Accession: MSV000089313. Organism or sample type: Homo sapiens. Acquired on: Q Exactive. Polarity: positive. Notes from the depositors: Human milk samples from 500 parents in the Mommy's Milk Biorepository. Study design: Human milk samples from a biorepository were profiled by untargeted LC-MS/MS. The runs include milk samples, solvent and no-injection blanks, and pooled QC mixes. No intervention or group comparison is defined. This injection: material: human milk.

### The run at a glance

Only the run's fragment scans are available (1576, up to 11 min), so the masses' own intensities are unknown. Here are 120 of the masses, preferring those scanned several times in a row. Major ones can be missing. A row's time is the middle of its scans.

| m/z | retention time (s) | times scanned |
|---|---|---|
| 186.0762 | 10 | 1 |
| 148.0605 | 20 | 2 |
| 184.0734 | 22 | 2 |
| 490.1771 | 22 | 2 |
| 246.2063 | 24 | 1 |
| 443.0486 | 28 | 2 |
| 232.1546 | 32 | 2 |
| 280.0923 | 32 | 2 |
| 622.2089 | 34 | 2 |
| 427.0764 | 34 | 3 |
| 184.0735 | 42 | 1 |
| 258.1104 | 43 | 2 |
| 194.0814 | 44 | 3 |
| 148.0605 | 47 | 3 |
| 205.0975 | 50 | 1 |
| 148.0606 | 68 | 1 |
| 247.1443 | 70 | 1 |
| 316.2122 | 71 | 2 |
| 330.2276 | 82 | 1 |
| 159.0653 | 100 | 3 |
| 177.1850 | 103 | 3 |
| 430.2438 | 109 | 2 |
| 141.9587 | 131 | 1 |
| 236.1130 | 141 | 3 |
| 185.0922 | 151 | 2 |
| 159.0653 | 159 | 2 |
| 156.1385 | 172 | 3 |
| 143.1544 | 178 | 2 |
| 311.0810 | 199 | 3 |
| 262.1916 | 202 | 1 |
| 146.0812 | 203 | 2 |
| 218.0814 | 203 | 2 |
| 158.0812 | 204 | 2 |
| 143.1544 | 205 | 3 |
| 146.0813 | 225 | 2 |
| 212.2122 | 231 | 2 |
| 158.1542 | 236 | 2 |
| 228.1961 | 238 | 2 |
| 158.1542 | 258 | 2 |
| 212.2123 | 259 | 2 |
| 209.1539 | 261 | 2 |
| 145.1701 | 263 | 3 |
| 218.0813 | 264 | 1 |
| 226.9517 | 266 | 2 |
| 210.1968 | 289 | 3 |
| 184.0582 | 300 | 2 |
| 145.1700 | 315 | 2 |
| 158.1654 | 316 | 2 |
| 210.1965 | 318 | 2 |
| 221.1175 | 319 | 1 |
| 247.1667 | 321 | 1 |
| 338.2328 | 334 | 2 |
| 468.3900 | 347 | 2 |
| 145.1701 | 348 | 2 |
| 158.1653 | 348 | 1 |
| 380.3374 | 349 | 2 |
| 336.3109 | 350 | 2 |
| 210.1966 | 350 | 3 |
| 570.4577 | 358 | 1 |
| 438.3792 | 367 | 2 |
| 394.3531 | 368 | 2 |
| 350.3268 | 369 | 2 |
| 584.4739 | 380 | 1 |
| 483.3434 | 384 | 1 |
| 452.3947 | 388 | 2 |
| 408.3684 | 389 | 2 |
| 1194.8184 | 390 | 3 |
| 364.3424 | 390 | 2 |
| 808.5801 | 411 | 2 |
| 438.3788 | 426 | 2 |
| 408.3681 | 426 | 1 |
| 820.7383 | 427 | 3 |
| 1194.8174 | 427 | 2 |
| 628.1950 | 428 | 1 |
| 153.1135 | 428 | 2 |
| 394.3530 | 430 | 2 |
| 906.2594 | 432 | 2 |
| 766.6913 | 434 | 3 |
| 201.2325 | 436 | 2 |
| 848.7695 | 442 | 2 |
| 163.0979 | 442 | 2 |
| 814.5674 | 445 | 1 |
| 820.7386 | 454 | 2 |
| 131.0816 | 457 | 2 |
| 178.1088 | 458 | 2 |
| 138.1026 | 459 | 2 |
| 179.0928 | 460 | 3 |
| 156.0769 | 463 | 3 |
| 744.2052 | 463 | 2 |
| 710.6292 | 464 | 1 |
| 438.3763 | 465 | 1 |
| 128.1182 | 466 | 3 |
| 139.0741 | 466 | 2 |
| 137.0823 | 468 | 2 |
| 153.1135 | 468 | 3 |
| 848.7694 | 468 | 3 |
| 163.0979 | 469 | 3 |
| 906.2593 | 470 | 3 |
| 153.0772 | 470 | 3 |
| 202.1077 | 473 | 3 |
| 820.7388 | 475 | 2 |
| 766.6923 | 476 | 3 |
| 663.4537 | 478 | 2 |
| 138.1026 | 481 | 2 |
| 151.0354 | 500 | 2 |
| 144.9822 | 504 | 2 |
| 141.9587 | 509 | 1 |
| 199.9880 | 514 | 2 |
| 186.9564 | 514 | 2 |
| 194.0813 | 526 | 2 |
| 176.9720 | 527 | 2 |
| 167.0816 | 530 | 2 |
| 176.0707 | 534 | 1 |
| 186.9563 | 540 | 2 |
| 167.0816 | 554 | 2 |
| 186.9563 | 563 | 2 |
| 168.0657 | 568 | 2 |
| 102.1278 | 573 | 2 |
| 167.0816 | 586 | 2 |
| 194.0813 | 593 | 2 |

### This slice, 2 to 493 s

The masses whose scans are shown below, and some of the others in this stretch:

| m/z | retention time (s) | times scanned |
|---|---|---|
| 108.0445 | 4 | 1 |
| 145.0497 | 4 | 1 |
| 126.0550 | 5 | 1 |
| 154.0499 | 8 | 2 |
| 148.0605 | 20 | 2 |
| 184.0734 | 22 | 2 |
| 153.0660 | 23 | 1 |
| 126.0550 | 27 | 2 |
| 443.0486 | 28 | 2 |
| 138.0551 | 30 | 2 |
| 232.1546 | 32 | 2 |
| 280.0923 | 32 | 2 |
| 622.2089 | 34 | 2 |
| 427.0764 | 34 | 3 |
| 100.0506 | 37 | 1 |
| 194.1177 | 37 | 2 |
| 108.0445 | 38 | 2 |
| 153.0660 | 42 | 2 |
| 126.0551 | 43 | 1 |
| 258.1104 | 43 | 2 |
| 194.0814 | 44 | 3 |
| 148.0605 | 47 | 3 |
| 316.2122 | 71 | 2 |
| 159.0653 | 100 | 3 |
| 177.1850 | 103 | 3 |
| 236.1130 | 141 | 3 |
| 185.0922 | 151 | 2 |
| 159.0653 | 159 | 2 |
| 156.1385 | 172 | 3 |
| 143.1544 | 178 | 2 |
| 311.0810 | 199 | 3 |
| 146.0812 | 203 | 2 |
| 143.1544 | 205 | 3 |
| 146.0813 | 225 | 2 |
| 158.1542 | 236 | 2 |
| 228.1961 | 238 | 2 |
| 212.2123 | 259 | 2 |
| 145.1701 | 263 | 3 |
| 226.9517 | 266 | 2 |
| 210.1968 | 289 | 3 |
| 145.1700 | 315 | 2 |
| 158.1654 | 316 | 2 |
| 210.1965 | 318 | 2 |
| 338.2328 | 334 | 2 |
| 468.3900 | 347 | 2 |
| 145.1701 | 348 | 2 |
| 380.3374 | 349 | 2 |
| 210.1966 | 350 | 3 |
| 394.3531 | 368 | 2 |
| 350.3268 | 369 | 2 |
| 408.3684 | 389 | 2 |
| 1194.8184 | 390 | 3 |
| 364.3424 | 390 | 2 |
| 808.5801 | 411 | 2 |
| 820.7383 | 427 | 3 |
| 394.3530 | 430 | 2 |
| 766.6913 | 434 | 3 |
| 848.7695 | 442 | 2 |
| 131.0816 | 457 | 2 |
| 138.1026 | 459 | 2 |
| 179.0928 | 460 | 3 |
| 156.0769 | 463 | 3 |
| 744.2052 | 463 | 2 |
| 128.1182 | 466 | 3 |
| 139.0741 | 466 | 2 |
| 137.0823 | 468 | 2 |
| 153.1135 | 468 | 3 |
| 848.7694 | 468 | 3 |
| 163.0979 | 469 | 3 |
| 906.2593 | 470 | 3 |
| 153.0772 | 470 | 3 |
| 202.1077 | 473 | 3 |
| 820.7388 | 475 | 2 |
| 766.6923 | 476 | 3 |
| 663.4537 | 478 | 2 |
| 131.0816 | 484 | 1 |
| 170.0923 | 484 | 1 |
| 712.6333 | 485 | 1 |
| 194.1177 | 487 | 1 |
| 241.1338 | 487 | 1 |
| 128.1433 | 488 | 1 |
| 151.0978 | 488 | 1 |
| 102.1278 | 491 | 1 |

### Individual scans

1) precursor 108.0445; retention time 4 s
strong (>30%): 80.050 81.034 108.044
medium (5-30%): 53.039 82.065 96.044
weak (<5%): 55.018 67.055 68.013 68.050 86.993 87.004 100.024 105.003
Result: Ion formula C6H6NO+; adduct and structure open. Estimated probability 0.99.
Peak assignments: 108.044: C6H6NO+ precursor; 81.034: C5H5O+ (HCN lost); 80.050: C5H6N+ (CO lost); 68.013: C3H2NO+ (C3H4 lost); 55.018: C3H3O+ (C3H3N lost); 53.039: C4H5+ (C2HNO lost)
Chance of each structure: 18% 3-amino-4-hydroxycyclohexa-2,5-dien-1-one, NC1=CC(=O)C=CC1O as [M+H-H2O]+; 5% Pyridine-3-carbaldehyde, O=Cc1cccnc1 as [M+H]+; 77% other

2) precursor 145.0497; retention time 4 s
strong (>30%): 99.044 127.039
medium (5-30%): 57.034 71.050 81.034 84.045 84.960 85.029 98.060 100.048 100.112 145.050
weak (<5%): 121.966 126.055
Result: Ion formula C6H9O4+; adduct and structure open. Estimated probability 1.00.
Peak assignments: 145.050: C6H9O4+ precursor; 127.039: C6H7O3+ (H2O lost); 99.044: C5H7O2+ (CH2O2 lost); 85.029: C4H5O2+ (C2H4O2 lost); 81.034: C5H5O+ (CH2O2 + H2O lost); 71.050: C4H7O+ (C2H2O3 lost); 57.034: C3H5O+ (C3H4O3 lost)

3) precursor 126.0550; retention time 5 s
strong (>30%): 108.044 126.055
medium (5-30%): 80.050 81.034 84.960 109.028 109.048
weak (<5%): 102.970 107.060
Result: Ion C6H8NO2+, likely [M+H]+ of C6H7NO2; structure open. Estimated probability 0.96.
Peak assignments: 126.055: C6H8NO2+ precursor; 109.028: C6H5O2+ (NH3 lost); 108.044: C6H6NO+ (H2O lost); 81.034: C5H5O+ (CH3NO lost); 80.050: C5H6N+ (CH2O2 lost)
Chance of each structure for C6H7NO2 [M+H]+: 6% 4-aminobenzene-1,3-diol, Nc1ccc(O)cc1O; 6% 4-Aminocatechol, Nc1ccc(O)c(O)c1; 6% 3-aminobenzene-1,2-diol, Nc1cccc(O)c1O; 5% 2-aminobenzene-1,3-diol, Nc1c(O)cccc1O; 4% aminohydroquinone, Nc1cc(O)ccc1O; 73% other

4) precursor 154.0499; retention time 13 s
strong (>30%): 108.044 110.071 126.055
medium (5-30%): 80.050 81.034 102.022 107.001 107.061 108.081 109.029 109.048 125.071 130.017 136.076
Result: Ion formula C7H8NO3+; adduct and structure open. Estimated probability 0.99.
Peak assignments: 126.055: C6H8NO2+ (CO lost); 109.029: C6H5O2+ (CH3NO lost); 108.044: C6H6NO+ (CH2O2 lost); 81.034: C5H5O+ (C2H3NO2 lost); 80.050: C5H6N+ (C2H2O3 lost)

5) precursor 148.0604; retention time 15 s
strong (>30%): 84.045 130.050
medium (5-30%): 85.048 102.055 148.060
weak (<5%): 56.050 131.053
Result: Neutral formula C5H9NO4 ([M+H]+); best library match glutamic acid, SMILES NC(CCC(=O)O)C(=O)O. Regioisomers cannot be ruled out by MS2.
Peak assignments: 148.060: C5H10NO4+ precursor; 130.050: C5H8NO3+ (H2O lost); 102.055: C4H8NO2+ (CH2O2 lost); 84.045: C4H6NO+ (CH2O2 + H2O lost); 56.050: C3H6N+ (C2H4O4 lost)

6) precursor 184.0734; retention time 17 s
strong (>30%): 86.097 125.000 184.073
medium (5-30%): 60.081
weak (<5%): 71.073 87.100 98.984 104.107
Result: Phosphocholine, C5H15NO4P, [M]+, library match (level 2). SMILES C[N+](C)(C)CCOP(=O)(O)O Isomers are not excluded.
Peak assignments: 184.073: C5H15NO4P+ precursor; 125.000: C2H6O4P+ (C3H9N lost); 104.107: C5H14NO+ choline; 98.984: H4O4P+ (C5H11N lost); 86.097: C5H12N+ (H3PO4 lost); 60.081: C3H10N+ protonated trimethylamine

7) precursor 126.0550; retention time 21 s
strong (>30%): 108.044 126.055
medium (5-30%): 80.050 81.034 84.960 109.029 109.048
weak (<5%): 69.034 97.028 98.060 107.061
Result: Ion formula C6H8NO2+; adduct and structure open. Estimated probability 1.00. Class: Phenols.
Peak assignments: 126.055: C6H8NO2+ precursor; 109.029: C6H5O2+ (NH3 lost); 108.044: C6H6NO+ (H2O lost); 97.028: C5H5O2+ (CH3N lost); 81.034: C5H5O+ (CH3NO lost); 80.050: C5H6N+ (CH2O2 lost)

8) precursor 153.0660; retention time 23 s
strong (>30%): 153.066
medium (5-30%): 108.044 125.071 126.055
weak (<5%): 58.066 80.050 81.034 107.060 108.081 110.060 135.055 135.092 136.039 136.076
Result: Ion formula C7H9N2O2+; adduct and structure open. Estimated probability 1.00.
Peak assignments: 153.066: C7H9N2O2+ precursor; 136.039: C7H6NO2+ (NH3 lost); 135.055: C7H7N2O+ (H2O lost); 126.055: C6H8NO2+ (HCN lost); 125.071: C6H9N2O+ (CO lost); 110.060: C6H8NO+ (HNCO lost); 108.044: C6H6NO+ (CH3NO lost); 107.060: C6H7N2+ (CH2O2 lost); 81.034: C5H5O+ (C2H4N2O lost); 80.050: C5H6N+ (C2H3NO2 lost)

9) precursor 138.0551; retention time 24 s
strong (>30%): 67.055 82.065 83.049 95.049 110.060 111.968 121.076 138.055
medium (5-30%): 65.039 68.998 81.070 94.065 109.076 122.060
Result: Ion formula C7H8NO2+; adduct and structure open. Estimated probability 0.99.
Peak assignments: 138.055: C7H8NO2+ precursor; 110.060: C6H8NO+ (CO lost); 95.049: C6H7O+ (HNCO lost); 94.065: C6H8N+ (CO2 lost); 83.049: C5H7O+ (C2HNO lost); 82.065: C5H8N+ (C2O2 lost); 68.998: C3HO2+ (C4H7N lost); 67.055: C5H7+ (C2HNO2 lost); 65.039: C5H5+ (C2H3NO2 lost)

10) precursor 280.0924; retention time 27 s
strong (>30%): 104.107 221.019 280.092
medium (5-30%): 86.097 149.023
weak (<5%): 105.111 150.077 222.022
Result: Best structure, with high confidence: Glycero-3-phosphocholine, C[N+](C)(C)CCOP(=O)([O-])OCC(O)CO (C8H20NO6P, [M+Na]+). Estimated probability 0.97.
Peak assignments: 280.092: C8H20NNaO6P+ precursor; 221.019: C5H11NaO6P+ from *CCOP(=O)([O-])OCC(O)CO; 104.107: C5H14NO+ choline; 86.097: C5H12N+
Chance of each structure for C8H20NO6P [M+Na]+: 97% Glycero-3-phosphocholine, C[N+](C)(C)CCOP(=O)([O-])OCC(O)CO; 3% other

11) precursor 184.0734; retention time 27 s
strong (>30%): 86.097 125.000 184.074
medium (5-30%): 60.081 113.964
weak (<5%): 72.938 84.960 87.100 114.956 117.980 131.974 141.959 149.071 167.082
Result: [M+H]+ of Phosphocholine (C5H14NO4P); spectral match. C(COP(=O)([O-])O)[N+](C)(C)C.
Peak assignments: 184.074: C5H15NO4P+ precursor; 125.000: C2H6O4P+ (C3H9N lost); 86.097: C5H12N+ (H3PO4 lost); 60.081: C3H10N+ protonated trimethylamine

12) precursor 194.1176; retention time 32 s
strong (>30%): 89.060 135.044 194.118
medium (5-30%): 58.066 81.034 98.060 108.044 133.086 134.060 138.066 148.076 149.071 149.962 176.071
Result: Ion formula C11H16NO2+; adduct and structure open. Estimated probability 0.99.
Peak assignments: 194.118: C11H16NO2+ precursor; 148.076: C9H10NO+ (C2H6O lost); 135.044: C8H7O2+ (C3H9N lost); 134.060: C8H8NO+ (C3H8O lost); 108.044: C6H6NO+ (C5H10O lost); 98.060: C5H8NO+ (C6H8O lost); 81.034: C5H5O+; 58.066: C3H8N+
Chance of each structure: 21% (3-carboxyphenyl)methyl-trimethylazanium, C[N+](C)(C)Cc1cccc(C(=O)O)c1 as [M]+; 15% (4-carboxyphenyl)methyl-trimethylazanium, C[N+](C)(C)Cc1ccc(C(=O)O)cc1 as [M]+; 8% 1,3-Benzodioxolylbutanamine, CCC(N)Cc1ccc2c(c1)OCO2 as [M+H]+; 3% C[N+](C)(C)Cc1ccc2c(c1)OCO2 as [M]+ (in silico); 53% other

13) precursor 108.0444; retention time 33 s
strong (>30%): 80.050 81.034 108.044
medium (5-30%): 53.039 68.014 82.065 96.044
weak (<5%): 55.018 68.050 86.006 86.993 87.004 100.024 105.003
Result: Ion formula C6H6NO+; adduct and structure open. Estimated probability 0.99.
Peak assignments: 108.044: C6H6NO+ precursor; 81.034: C5H5O+ (HCN lost); 80.050: C5H6N+ (CO lost); 68.014: C3H2NO+ (C3H4 lost); 55.018: C3H3O+ (C3H3N lost); 53.039: C4H5+ (C2HNO lost)
Chance of each structure: 9% 3-amino-4-hydroxycyclohexa-2,5-dien-1-one, NC1=CC(=O)C=CC1O as [M+H-H2O]+; 5% Pyridine-3-carbaldehyde, O=Cc1cccnc1 as [M+H]+; 86% other

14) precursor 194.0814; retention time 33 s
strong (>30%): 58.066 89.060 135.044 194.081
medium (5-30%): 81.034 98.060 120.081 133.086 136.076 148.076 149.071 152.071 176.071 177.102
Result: Ion formula C10H12NO3+; adduct and structure open. Estimated probability 0.99.
Peak assignments: 194.081: C10H12NO3+ precursor; 176.071: C10H10NO2+ (H2O lost); 152.071: C8H10NO2+ (C2H2O lost); 148.076: C9H10NO+ (CH2O2 lost); 136.076: C8H10NO+ (C2H2O2 lost); 135.044: C8H7O2+ (C2H5NO lost); 120.081: C8H10N+ (C2H2O3 lost); 98.060: C5H8NO+ (C5H4O2 lost); 89.060: C4H9O2+; 81.034: C5H5O+; 58.066: C3H8N+

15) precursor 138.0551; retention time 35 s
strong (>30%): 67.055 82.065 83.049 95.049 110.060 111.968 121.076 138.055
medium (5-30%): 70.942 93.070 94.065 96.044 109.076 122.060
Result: Ion formula C7H8NO2+; adduct and structure open. Estimated probability 0.99.
Peak assignments: 138.055: C7H8NO2+ precursor; 110.060: C6H8NO+ (CO lost); 96.044: C5H6NO+ (C2H2O lost); 95.049: C6H7O+ (HNCO lost); 94.065: C6H8N+ (CO2 lost); 83.049: C5H7O+ (C2HNO lost); 82.065: C5H8N+ (C2O2 lost); 67.055: C5H7+ (C2HNO2 lost)

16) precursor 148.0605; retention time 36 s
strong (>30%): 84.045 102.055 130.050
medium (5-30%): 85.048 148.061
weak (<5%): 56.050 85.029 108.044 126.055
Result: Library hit: glutamic acid; C5H9NO4; [M+H]+; C(=O)(O)C(N)CCC(=O)O. Regioisomers cannot be ruled out by MS2.
Peak assignments: 148.061: C5H10NO4+ precursor; 130.050: C5H8NO3+ (H2O lost); 102.055: C4H8NO2+ (CH2O2 lost); 85.029: C4H5O2+ (CH5NO2 lost); 84.045: C4H6NO+ (CH2O2 + H2O lost); 56.050: C3H6N+ (C2H4O4 lost)

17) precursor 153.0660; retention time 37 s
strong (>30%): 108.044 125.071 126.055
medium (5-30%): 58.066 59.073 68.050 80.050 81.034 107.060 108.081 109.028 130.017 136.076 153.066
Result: Ion C7H9N2O2+, likely [M+H]+ of C7H8N2O2; structure open. Estimated probability 0.85.
Peak assignments: 153.066: C7H9N2O2+ precursor; 126.055: C6H8NO2+ (HCN lost); 125.071: C6H9N2O+ (CO lost); 109.028: C6H5O2+ (CH4N2 lost); 108.044: C6H6NO+ (CH3NO lost); 107.060: C6H7N2+ (CH2O2 lost); 81.034: C5H5O+ (C2H4N2O lost); 80.050: C5H6N+ (C2H3NO2 lost); 68.050: C4H6N+ (C3H3NO2 lost)

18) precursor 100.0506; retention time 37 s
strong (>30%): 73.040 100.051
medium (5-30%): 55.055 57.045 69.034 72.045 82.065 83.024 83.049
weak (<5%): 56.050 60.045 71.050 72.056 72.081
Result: Ion C3H6N3O+, likely [M+H]+ of C3H5N3O; structure open. Estimated probability 0.98.
Peak assignments: 100.051: C3H6N3O+ precursor; 83.024: C3H3N2O+ (NH3 lost); 73.040: C2H5N2O+ (HCN lost); 60.045: C2H6NO+ (CN2 lost); 57.045: C2H5N2+ (HNCO lost)
Chance of each structure for C3H5N3O [M+H]+: 13% cyanomethylurea, N#CCNC(N)=O; 7% 5-amino-1H-imidazol-4-ol, Nc1[nH]cnc1O; 6% N=C1OC(=N)C1N (in silico); 5% 4-amino-1,3-dihydroimidazol-2-one, Nc1c[nH]c(=O)[nH]1; 5% 2,5-dihydro-1H-1,3,5-triazin-6-one, O=C1NC=NCN1; 64% other

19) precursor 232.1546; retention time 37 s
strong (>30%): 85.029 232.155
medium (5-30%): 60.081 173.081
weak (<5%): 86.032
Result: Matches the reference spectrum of CAR 4:0: C11H21NO4, ion [M+H]+. The spectrum gives chain length, not branching or attachment site.
Peak assignments: 232.155: C11H22NO4+ precursor; 173.081: C8H13O4+ (C3H9N lost); 85.029: C4H5O2+; 60.081: C3H10N+

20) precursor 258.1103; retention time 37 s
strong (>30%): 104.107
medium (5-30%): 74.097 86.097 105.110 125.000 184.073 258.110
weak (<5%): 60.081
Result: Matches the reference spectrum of Glycero-3-phosphocholine. Formula C8H21NO6P, ion [M]+, structure C[N+](C)(C)CCOP(=O)(O)OCC(O)CO.
Peak assignments: 258.110: C8H21NO6P+ precursor; 184.073: C5H15NO4P+ (C3H6O2 lost); 125.000: C2H6O4P+; 104.107: C5H14NO+; 86.097: C5H12N+; 60.081: C3H10N+

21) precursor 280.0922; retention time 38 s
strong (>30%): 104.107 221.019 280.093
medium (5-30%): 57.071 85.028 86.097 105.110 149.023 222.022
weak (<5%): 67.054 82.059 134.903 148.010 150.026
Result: Best structure, with high confidence: Glycero-3-phosphocholine, C[N+](C)(C)CCOP(=O)([O-])OCC(O)CO (C8H20NO6P, [M+Na]+). Estimated probability 0.95.
Peak assignments: 280.093: C8H20NNaO6P+ precursor; 221.019: C5H11NaO6P+ from *CCOP(=O)([O-])OCC(O)CO; 104.107: C5H14NO+ choline; 86.097: C5H12N+; 85.028: C4H5O2+; 57.071: C4H9+
Chance of each structure for C8H20NO6P [M+Na]+: 95% Glycero-3-phosphocholine, C[N+](C)(C)CCOP(=O)([O-])OCC(O)CO; 5% other

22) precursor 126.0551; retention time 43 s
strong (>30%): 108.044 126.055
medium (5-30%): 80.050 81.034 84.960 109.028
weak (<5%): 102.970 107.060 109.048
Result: Ion formula C6H8NO2+; adduct and structure open. Estimated probability 1.00. Class: Phenols.
Peak assignments: 126.055: C6H8NO2+ precursor; 109.028: C6H5O2+ (NH3 lost); 108.044: C6H6NO+ (H2O lost); 81.034: C5H5O+ (CH3NO lost); 80.050: C5H6N+ (CH2O2 lost)

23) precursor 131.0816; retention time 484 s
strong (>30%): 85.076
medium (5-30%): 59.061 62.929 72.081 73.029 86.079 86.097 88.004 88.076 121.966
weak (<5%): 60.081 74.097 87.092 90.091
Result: Ion C5H11N2O2+, likely [M+H]+ of C5H10N2O2; structure open. Estimated probability 0.89.
Peak assignments: 88.076: C4H10NO+ (HNCO lost); 85.076: C4H9N2+ (CH2O2 lost); 73.029: C3H5O2+ (C2H6N2 lost); 72.081: C4H10N+ (CHNO2 lost); 59.061: C2H7N2+ (C3H4O2 lost)

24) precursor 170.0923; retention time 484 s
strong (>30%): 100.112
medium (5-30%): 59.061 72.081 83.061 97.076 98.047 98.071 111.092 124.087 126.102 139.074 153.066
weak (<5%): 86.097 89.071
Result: Ion C7H12N3O2+, likely [M+H]+ of C7H11N3O2; structure open.

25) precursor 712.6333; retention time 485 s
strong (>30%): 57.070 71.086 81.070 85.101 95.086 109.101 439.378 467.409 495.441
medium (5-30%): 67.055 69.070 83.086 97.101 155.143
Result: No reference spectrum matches. No formula scored well. Low-mass fragments fit 155.143 C10H19O+, 109.101 C8H13+, 97.101 C7H13+, 95.086 C7H11+, 85.101 C6H13+, 83.086 C6H11+, 81.070 C6H9+, 71.086 C5H11+, 69.070 C5H9+, 67.055 C5H7+, 57.070 C4H9+.

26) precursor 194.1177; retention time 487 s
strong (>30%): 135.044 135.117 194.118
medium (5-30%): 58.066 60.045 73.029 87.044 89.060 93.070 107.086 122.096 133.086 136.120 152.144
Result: Ion formula C11H16NO2+; adduct and structure open. This scan alone may not settle the call. Estimated probability 0.97.
Peak assignments: 194.118: C11H16NO2+ precursor; 135.117: C10H15+ (CHNO2 lost); 135.044: C8H7O2+ (C3H9N lost); 122.096: C8H12N+ (C3H4O2 lost); 107.086: C8H11+ (C3H5NO2 lost); 93.070: C7H9+; 87.044: C4H7O2+; 73.029: C3H5O2+; 60.045: C2H6NO+; 58.066: C3H8N+

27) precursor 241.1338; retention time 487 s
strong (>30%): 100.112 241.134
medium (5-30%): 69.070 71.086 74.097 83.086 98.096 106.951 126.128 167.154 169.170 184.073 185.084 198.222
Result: Tentative composition C15H17N2O+. This scan alone may not settle the call.

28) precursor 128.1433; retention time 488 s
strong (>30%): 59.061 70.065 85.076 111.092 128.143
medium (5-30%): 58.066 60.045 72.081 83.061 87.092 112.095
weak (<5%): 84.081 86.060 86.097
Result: Ion C8H18N+, likely [M+H]+ of C8H17N; structure open. Much of the strong signal is not assigned to this ion.

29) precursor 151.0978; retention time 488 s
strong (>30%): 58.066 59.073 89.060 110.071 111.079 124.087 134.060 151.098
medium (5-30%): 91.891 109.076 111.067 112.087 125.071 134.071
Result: Tentative composition C7H11N4+. Estimated probability 0.63.
Peak assignments: 151.098: C7H11N4+ precursor; 134.071: C7H8N3+ (NH3 lost); 124.087: C6H10N3+ (HCN lost); 112.087: C5H10N3+ (C2HN lost); 111.067: C4H7N4+ (C3H4 lost); 110.071: C5H8N3+ (C2H3N lost); 109.076: C6H9N2+ (CH2N2 lost); 58.066: C3H8N+ (C4H3N3 lost)

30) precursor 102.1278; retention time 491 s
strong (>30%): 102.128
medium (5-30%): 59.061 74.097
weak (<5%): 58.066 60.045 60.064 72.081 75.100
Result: Likely Triethylamine, CCN(CC)CC (C6H15N, [M+H]+). Estimated probability 0.79.
Peak assignments: 102.128: C6H16N+ precursor; 74.097: C4H12N+ (C2H4 lost); 72.081: C4H10N+ (C2H6 lost); 58.066: C3H8N+ (C3H8 lost)
Chance of each structure for C6H15N [M+H]+: 79% Triethylamine, CCN(CC)CC; 21% other

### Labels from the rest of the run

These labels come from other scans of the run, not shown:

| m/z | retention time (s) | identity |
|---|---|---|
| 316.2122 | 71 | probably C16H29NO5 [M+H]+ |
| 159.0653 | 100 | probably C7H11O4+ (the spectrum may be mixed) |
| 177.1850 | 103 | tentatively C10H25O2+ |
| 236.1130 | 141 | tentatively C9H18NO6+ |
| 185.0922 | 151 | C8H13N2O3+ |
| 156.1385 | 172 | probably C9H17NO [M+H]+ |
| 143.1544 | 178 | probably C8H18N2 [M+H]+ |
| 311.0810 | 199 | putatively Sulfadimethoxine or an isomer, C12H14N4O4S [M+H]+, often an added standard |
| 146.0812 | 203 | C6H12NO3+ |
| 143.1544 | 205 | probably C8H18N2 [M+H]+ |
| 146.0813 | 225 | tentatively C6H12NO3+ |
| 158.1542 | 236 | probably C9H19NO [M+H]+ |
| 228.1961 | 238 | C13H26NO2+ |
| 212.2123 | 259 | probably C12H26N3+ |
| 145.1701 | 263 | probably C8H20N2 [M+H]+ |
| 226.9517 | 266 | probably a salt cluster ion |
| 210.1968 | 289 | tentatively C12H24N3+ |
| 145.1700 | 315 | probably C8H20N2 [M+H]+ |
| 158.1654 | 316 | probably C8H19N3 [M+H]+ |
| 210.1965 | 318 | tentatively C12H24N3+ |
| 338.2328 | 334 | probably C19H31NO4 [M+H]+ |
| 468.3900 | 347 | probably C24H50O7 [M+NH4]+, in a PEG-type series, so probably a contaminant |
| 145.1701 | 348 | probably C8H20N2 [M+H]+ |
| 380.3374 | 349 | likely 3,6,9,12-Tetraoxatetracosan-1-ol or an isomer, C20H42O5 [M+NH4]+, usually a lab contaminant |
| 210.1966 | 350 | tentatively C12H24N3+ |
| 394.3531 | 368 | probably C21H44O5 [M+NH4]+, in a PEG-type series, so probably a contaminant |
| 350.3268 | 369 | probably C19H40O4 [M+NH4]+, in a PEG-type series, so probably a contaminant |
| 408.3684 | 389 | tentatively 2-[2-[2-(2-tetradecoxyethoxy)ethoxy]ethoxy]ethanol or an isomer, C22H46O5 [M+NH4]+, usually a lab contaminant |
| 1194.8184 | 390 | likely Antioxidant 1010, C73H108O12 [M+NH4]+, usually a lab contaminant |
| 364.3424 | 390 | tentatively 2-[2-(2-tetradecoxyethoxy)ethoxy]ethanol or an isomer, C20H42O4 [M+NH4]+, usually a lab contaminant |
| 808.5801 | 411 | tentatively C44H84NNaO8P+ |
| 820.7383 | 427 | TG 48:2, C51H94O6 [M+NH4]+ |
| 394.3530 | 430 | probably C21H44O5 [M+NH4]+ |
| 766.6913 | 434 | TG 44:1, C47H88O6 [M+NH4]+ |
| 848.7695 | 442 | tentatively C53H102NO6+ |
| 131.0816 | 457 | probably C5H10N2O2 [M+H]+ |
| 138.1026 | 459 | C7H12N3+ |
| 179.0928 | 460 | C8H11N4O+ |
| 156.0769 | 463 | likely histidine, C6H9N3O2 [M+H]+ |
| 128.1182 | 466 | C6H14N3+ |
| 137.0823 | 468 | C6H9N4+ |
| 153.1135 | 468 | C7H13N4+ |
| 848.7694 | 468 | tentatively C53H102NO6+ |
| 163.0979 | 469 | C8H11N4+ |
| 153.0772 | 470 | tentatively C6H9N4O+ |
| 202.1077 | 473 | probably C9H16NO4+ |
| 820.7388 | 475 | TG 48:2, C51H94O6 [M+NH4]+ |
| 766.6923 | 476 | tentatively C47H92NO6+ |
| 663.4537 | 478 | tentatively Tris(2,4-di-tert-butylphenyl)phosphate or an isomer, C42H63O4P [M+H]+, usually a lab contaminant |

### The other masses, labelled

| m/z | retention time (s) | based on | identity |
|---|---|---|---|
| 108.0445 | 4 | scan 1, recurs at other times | C6H6NO+ (perhaps background, or a peak's tail) |
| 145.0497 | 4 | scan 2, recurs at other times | C6H9O4+ (perhaps background, or a peak's tail) |
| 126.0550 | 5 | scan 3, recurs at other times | probably C6H7NO2 [M+H]+ (perhaps background, or a peak's tail) |
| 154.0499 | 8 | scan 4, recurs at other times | C7H8NO3+ (perhaps background, or a peak's tail) |
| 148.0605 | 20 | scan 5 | putatively glutamic acid, C5H9NO4 [M+H]+ |
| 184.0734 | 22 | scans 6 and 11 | putatively Phosphocholine, C5H15NO4P [M]+ |
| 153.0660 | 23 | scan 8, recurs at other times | C7H9N2O2+ (perhaps background, or a peak's tail) |
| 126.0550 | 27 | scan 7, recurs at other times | C6H8NO2+ (perhaps background, or a peak's tail) |
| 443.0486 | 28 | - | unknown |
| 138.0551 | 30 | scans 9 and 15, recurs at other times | C7H8NO2+ (perhaps background, or a peak's tail) |
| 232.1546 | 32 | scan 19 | putatively CAR 4:0, C11H21NO4 [M+H]+ |
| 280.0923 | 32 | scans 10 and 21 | Glycero-3-phosphocholine, C8H20NO6P [M+Na]+ |
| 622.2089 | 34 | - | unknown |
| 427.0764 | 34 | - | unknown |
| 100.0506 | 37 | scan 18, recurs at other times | probably C3H5N3O [M+H]+ (perhaps background, or a peak's tail) |
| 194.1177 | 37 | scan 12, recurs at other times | C11H16NO2+ (perhaps background, or a peak's tail) |
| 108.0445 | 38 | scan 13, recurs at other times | C6H6NO+ (perhaps background, or a peak's tail) |
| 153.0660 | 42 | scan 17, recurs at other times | probably C7H8N2O2 [M+H]+ (perhaps background, or a peak's tail) |
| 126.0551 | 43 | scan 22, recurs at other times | C6H8NO2+ (perhaps background, or a peak's tail) |
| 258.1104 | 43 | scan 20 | putatively Glycero-3-phosphocholine, C8H21NO6P [M]+ |
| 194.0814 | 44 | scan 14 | C10H12NO3+ |
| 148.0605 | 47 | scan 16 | putatively glutamic acid, C5H9NO4 [M+H]+ |
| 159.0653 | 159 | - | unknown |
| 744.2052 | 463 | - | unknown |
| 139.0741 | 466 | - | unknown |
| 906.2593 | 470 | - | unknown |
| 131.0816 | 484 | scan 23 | probably C5H10N2O2 [M+H]+ |
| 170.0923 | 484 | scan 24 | probably C7H11N3O2 [M+H]+ |
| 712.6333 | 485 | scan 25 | unknown |
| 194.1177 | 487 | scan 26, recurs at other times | probably C11H16NO2+ (perhaps background, or a peak's tail) |
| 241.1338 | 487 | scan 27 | tentatively C15H17N2O+ |
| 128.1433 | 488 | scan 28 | probably C8H17N [M+H]+ (the spectrum may be mixed) |
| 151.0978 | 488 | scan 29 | tentatively C7H11N4+ |
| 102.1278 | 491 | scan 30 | likely Triethylamine, C6H15N [M+H]+, usually a lab contaminant |